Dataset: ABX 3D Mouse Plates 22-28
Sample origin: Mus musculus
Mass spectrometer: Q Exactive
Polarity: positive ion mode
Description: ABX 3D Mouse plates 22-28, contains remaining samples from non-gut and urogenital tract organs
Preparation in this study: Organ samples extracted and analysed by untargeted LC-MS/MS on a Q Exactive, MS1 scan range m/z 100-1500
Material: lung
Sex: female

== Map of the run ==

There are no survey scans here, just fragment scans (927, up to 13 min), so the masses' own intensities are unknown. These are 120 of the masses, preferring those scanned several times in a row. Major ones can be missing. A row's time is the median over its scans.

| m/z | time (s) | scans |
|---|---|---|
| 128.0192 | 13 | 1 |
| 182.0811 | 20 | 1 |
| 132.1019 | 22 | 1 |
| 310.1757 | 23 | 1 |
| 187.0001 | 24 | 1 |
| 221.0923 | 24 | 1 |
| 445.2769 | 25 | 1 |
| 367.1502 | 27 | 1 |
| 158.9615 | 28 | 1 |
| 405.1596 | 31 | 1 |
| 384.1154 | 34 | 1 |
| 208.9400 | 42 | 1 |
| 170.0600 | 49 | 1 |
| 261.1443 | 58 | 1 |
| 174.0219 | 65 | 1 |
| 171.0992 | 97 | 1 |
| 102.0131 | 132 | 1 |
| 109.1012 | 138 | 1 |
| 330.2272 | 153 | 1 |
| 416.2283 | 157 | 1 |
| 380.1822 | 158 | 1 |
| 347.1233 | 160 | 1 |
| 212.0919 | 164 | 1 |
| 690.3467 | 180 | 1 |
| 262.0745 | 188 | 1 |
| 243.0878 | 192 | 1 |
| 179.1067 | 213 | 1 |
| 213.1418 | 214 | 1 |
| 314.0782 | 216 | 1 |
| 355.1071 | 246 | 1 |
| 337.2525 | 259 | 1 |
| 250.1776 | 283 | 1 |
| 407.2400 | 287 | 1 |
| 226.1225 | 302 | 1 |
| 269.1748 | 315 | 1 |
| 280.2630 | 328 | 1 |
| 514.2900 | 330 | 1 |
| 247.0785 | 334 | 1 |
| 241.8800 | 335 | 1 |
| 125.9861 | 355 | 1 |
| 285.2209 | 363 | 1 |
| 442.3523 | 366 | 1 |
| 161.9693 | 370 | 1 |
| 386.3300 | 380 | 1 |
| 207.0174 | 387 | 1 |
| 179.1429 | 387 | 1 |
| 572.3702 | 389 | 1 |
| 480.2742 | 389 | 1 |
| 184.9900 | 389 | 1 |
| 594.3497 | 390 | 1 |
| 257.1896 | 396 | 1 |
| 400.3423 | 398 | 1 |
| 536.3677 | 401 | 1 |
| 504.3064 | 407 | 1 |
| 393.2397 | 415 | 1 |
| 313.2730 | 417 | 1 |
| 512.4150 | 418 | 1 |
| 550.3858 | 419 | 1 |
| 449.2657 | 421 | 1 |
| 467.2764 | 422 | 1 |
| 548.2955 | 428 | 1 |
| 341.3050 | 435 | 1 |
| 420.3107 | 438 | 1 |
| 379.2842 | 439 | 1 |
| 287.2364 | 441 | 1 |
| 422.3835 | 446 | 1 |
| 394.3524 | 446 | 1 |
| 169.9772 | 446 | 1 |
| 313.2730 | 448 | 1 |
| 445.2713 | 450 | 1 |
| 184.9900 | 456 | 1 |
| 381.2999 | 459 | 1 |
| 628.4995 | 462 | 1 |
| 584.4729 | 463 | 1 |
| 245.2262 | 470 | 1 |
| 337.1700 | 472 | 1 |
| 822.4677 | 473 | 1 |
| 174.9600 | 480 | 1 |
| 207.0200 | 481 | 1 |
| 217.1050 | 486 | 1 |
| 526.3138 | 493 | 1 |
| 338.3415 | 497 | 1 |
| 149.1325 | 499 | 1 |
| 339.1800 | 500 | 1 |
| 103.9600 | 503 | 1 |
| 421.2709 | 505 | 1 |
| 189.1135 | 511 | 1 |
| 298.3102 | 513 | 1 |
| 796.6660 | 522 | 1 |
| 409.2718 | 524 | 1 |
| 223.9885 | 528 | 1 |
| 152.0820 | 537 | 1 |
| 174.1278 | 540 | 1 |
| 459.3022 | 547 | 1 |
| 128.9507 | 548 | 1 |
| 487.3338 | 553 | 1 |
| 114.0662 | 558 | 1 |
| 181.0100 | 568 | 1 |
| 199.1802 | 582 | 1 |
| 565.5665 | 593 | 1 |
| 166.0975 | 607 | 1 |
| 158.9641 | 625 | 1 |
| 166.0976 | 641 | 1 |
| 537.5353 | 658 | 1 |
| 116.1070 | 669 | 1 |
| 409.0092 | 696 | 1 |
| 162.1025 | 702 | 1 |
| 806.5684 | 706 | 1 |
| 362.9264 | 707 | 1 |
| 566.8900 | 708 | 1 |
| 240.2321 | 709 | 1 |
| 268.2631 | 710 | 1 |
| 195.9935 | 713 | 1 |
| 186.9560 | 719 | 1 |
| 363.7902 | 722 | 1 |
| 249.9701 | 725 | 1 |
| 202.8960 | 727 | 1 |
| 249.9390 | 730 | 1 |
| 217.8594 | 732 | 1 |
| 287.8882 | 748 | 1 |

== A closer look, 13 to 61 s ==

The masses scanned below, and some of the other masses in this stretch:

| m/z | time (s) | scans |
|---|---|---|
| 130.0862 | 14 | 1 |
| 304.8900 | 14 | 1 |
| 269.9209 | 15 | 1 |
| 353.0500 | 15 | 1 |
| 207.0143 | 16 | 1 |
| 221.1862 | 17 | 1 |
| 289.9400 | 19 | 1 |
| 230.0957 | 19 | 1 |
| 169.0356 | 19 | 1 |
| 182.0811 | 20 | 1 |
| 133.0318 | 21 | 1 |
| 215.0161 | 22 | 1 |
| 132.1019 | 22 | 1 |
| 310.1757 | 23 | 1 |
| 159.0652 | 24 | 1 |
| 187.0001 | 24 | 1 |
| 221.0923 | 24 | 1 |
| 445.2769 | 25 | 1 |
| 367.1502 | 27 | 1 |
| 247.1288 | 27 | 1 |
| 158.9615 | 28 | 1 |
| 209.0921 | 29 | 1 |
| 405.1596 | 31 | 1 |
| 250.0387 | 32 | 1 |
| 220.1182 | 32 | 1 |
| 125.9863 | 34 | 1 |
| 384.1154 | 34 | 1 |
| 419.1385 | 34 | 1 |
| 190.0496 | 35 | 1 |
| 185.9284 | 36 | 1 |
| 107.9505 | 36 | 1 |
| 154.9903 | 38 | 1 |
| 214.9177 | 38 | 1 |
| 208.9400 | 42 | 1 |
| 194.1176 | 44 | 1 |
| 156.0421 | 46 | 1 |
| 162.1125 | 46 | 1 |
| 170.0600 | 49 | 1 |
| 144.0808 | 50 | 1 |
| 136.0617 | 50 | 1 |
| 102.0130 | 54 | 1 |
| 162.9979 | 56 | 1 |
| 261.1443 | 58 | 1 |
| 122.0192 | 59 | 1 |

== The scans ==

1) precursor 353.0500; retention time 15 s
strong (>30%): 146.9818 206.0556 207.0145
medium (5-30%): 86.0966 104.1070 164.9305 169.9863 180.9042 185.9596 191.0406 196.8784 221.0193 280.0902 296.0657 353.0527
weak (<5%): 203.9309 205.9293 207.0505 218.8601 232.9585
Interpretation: Low-mass fragments fit 104.1070 C5H14NO+, 86.0966 C5H12N+. Possible markers: 104.1070 (choline). Candidate ion formulas, none certain: C12H15N2NaO7P+ 0.12. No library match.

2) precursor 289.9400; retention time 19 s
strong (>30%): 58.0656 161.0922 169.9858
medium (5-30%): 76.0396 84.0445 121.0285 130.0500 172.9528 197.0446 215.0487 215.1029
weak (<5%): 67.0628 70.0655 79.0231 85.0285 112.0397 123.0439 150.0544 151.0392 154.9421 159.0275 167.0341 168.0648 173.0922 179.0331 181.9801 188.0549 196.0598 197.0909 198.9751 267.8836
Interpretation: Low-mass fragments fit 84.0445 C4H6NO+, 76.0396 C2H6NO2+, 58.0656 C3H8N+. No formula scored well. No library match.

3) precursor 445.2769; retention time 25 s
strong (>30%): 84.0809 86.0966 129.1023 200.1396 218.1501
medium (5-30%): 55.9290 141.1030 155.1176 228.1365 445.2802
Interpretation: C19H37N6O6+; most likely C19H36N6O6 as [M+H]+. No structure assigned. Confidence 0.99. Likely class: Polypeptides.
Peak formulas, by exact mass: 84.0809 C5H10N+; 86.0966 C5H12N+; 129.1023 C6H13N2O+; 141.1030 C7H13N2O+; 155.1176 C8H15N2O+; 200.1396 C9H18N3O2+; 218.1501 C9H20N3O3+; 445.2802 C19H37N6O6+ (precursor)

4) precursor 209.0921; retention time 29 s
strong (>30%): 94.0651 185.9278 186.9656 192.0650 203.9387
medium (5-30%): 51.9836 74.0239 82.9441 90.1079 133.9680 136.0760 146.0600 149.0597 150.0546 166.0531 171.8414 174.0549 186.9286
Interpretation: Likely Kynurenine, Nc1ccccc1C(=O)CC(N)C(=O)O (C10H12N2O3, [M+H]+).

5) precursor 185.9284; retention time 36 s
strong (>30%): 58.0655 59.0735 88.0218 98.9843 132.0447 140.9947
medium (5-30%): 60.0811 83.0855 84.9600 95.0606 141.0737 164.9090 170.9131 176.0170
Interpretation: Reads as inorganic or metal-containing ion. This scan alone may not settle the call. Confidence 0.78.

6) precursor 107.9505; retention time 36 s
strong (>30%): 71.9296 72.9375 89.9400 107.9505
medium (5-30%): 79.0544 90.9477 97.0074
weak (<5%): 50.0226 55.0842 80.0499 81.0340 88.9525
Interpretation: Reads as inorganic or metal-containing ion. Confidence 0.80.

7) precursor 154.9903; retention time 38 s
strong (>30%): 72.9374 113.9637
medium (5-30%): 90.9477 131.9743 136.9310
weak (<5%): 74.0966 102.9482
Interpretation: Reads as inorganic or metal-containing ion. Confidence 0.80.

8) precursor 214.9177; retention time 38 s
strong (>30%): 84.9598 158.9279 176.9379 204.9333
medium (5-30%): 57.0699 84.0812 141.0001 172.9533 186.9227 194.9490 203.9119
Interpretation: Reads as inorganic or metal-containing ion. Confidence 0.80.

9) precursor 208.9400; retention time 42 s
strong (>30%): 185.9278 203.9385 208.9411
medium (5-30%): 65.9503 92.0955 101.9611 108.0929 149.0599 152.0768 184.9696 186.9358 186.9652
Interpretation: Reads as inorganic or metal-containing ion. Confidence 0.80.

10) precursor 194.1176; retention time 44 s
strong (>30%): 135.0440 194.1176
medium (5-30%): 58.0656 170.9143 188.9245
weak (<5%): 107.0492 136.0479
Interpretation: [M]+ of C11H16NO2; a weak lead is (4-carboxyphenyl)methyl-trimethylazanium, C[N+](C)(C)Cc1ccc(C(=O)O)cc1 or something close to it. Confidence 0.52. Likely class: Benzene and substituted derivatives.
Peak formulas, by exact mass: 58.0656 C3H8N+; 107.0492 C7H7O+; 135.0440 C8H7O2+; 194.1176 C11H16NO2+ (precursor)
Structure candidates for C11H16NO2 [M]+, most likely first: (4-carboxyphenyl)methyl-trimethylazanium, C[N+](C)(C)Cc1ccc(C(=O)O)cc1, p=39%; (3-carboxyphenyl)methyl-trimethylazanium, C[N+](C)(C)Cc1cccc(C(=O)O)c1, p=3%; other, p=58%

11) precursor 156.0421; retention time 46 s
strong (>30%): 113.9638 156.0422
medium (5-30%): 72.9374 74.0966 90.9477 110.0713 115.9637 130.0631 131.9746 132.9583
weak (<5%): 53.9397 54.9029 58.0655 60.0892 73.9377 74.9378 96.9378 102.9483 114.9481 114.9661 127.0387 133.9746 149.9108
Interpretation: Reads as inorganic or metal-containing ion. This scan alone may not settle the call. Confidence 0.78.

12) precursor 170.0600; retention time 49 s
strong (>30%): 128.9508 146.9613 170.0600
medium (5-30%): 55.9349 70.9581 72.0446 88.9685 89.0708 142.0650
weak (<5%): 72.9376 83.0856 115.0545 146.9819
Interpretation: Composition C11H8NO+; not identified further. Some main peaks are unassigned, so the spectrum may be mixed.

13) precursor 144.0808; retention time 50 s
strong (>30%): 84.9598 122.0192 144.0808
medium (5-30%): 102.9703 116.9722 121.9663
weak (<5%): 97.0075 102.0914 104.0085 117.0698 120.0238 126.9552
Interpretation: Tentative composition C10H10N+. May be an in-source fragment. Some main peaks are unassigned, so the spectrum may be mixed.

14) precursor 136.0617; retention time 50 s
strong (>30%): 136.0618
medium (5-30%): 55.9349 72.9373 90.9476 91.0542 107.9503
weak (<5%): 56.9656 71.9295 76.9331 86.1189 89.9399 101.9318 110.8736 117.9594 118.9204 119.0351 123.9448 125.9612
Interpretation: Reads as inorganic or metal-containing ion. Confidence 0.80.

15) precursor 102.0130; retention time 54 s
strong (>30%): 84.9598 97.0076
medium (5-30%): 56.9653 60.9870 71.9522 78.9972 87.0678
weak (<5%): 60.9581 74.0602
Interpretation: Reads as inorganic or metal-containing ion. Confidence 0.80.

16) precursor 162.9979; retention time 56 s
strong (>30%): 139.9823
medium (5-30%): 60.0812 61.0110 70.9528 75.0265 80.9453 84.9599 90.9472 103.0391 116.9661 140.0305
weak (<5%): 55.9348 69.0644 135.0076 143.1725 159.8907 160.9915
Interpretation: Reads as inorganic or metal-containing ion. Confidence 0.80.

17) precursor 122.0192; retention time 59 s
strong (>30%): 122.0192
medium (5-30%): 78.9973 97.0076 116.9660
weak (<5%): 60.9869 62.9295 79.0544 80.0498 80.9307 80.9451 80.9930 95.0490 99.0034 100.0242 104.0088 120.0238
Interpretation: Mass differences fit H2O to 104.0088. No formula scored well. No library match.

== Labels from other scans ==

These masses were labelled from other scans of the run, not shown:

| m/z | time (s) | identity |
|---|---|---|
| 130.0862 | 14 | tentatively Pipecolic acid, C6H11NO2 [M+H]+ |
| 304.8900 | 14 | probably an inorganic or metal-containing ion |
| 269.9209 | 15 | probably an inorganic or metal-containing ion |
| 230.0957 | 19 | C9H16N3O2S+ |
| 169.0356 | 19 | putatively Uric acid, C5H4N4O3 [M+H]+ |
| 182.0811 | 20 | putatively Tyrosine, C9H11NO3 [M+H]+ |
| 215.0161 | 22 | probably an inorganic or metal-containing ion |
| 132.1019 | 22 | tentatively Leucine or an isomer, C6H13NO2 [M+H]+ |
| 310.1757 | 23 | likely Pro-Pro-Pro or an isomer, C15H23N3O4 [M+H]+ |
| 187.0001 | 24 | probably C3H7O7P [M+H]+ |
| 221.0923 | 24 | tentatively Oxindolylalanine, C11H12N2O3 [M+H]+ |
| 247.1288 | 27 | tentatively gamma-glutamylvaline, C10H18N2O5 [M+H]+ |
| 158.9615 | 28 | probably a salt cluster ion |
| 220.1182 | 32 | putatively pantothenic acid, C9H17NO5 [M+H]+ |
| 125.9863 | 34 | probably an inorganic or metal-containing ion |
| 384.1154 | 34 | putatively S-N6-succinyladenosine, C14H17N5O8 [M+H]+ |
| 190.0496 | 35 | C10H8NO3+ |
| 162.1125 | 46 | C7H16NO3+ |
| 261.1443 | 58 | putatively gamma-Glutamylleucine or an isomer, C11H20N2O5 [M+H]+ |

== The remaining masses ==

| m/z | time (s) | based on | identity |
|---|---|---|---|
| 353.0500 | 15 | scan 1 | not assigned |
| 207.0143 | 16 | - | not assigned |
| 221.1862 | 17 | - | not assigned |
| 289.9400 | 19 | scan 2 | not assigned |
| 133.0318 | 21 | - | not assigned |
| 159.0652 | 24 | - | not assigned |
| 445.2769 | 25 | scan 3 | probably C19H36N6O6 [M+H]+ |
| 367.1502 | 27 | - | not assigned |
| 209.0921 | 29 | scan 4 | likely Kynurenine, C10H12N2O3 [M+H]+ |
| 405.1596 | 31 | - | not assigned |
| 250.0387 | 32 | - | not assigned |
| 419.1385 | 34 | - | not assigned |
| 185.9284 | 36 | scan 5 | probably an inorganic or metal-containing ion |
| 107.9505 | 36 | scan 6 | probably an inorganic or metal-containing ion |
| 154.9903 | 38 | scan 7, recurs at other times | probably an inorganic or metal-containing ion (perhaps background, or a peak's tail) |
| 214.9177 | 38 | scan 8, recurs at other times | probably an inorganic or metal-containing ion (perhaps background, or a peak's tail) |
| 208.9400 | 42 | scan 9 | probably an inorganic or metal-containing ion |
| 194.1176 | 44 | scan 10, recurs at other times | tentatively (4-carboxyphenyl)methyl-trimethylazanium or an isomer, C11H16NO2 [M]+, usually a lab contaminant (perhaps background, or a peak's tail) |
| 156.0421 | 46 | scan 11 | probably an inorganic or metal-containing ion |
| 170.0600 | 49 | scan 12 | probably C11H8NO+ (the spectrum may be mixed) |
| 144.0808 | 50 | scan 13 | tentatively C10H10N+ (the spectrum may be mixed) |
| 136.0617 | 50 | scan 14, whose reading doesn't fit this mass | not assigned |
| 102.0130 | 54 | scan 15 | probably an inorganic or metal-containing ion |
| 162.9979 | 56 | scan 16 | probably an inorganic or metal-containing ion |
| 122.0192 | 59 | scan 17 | not assigned |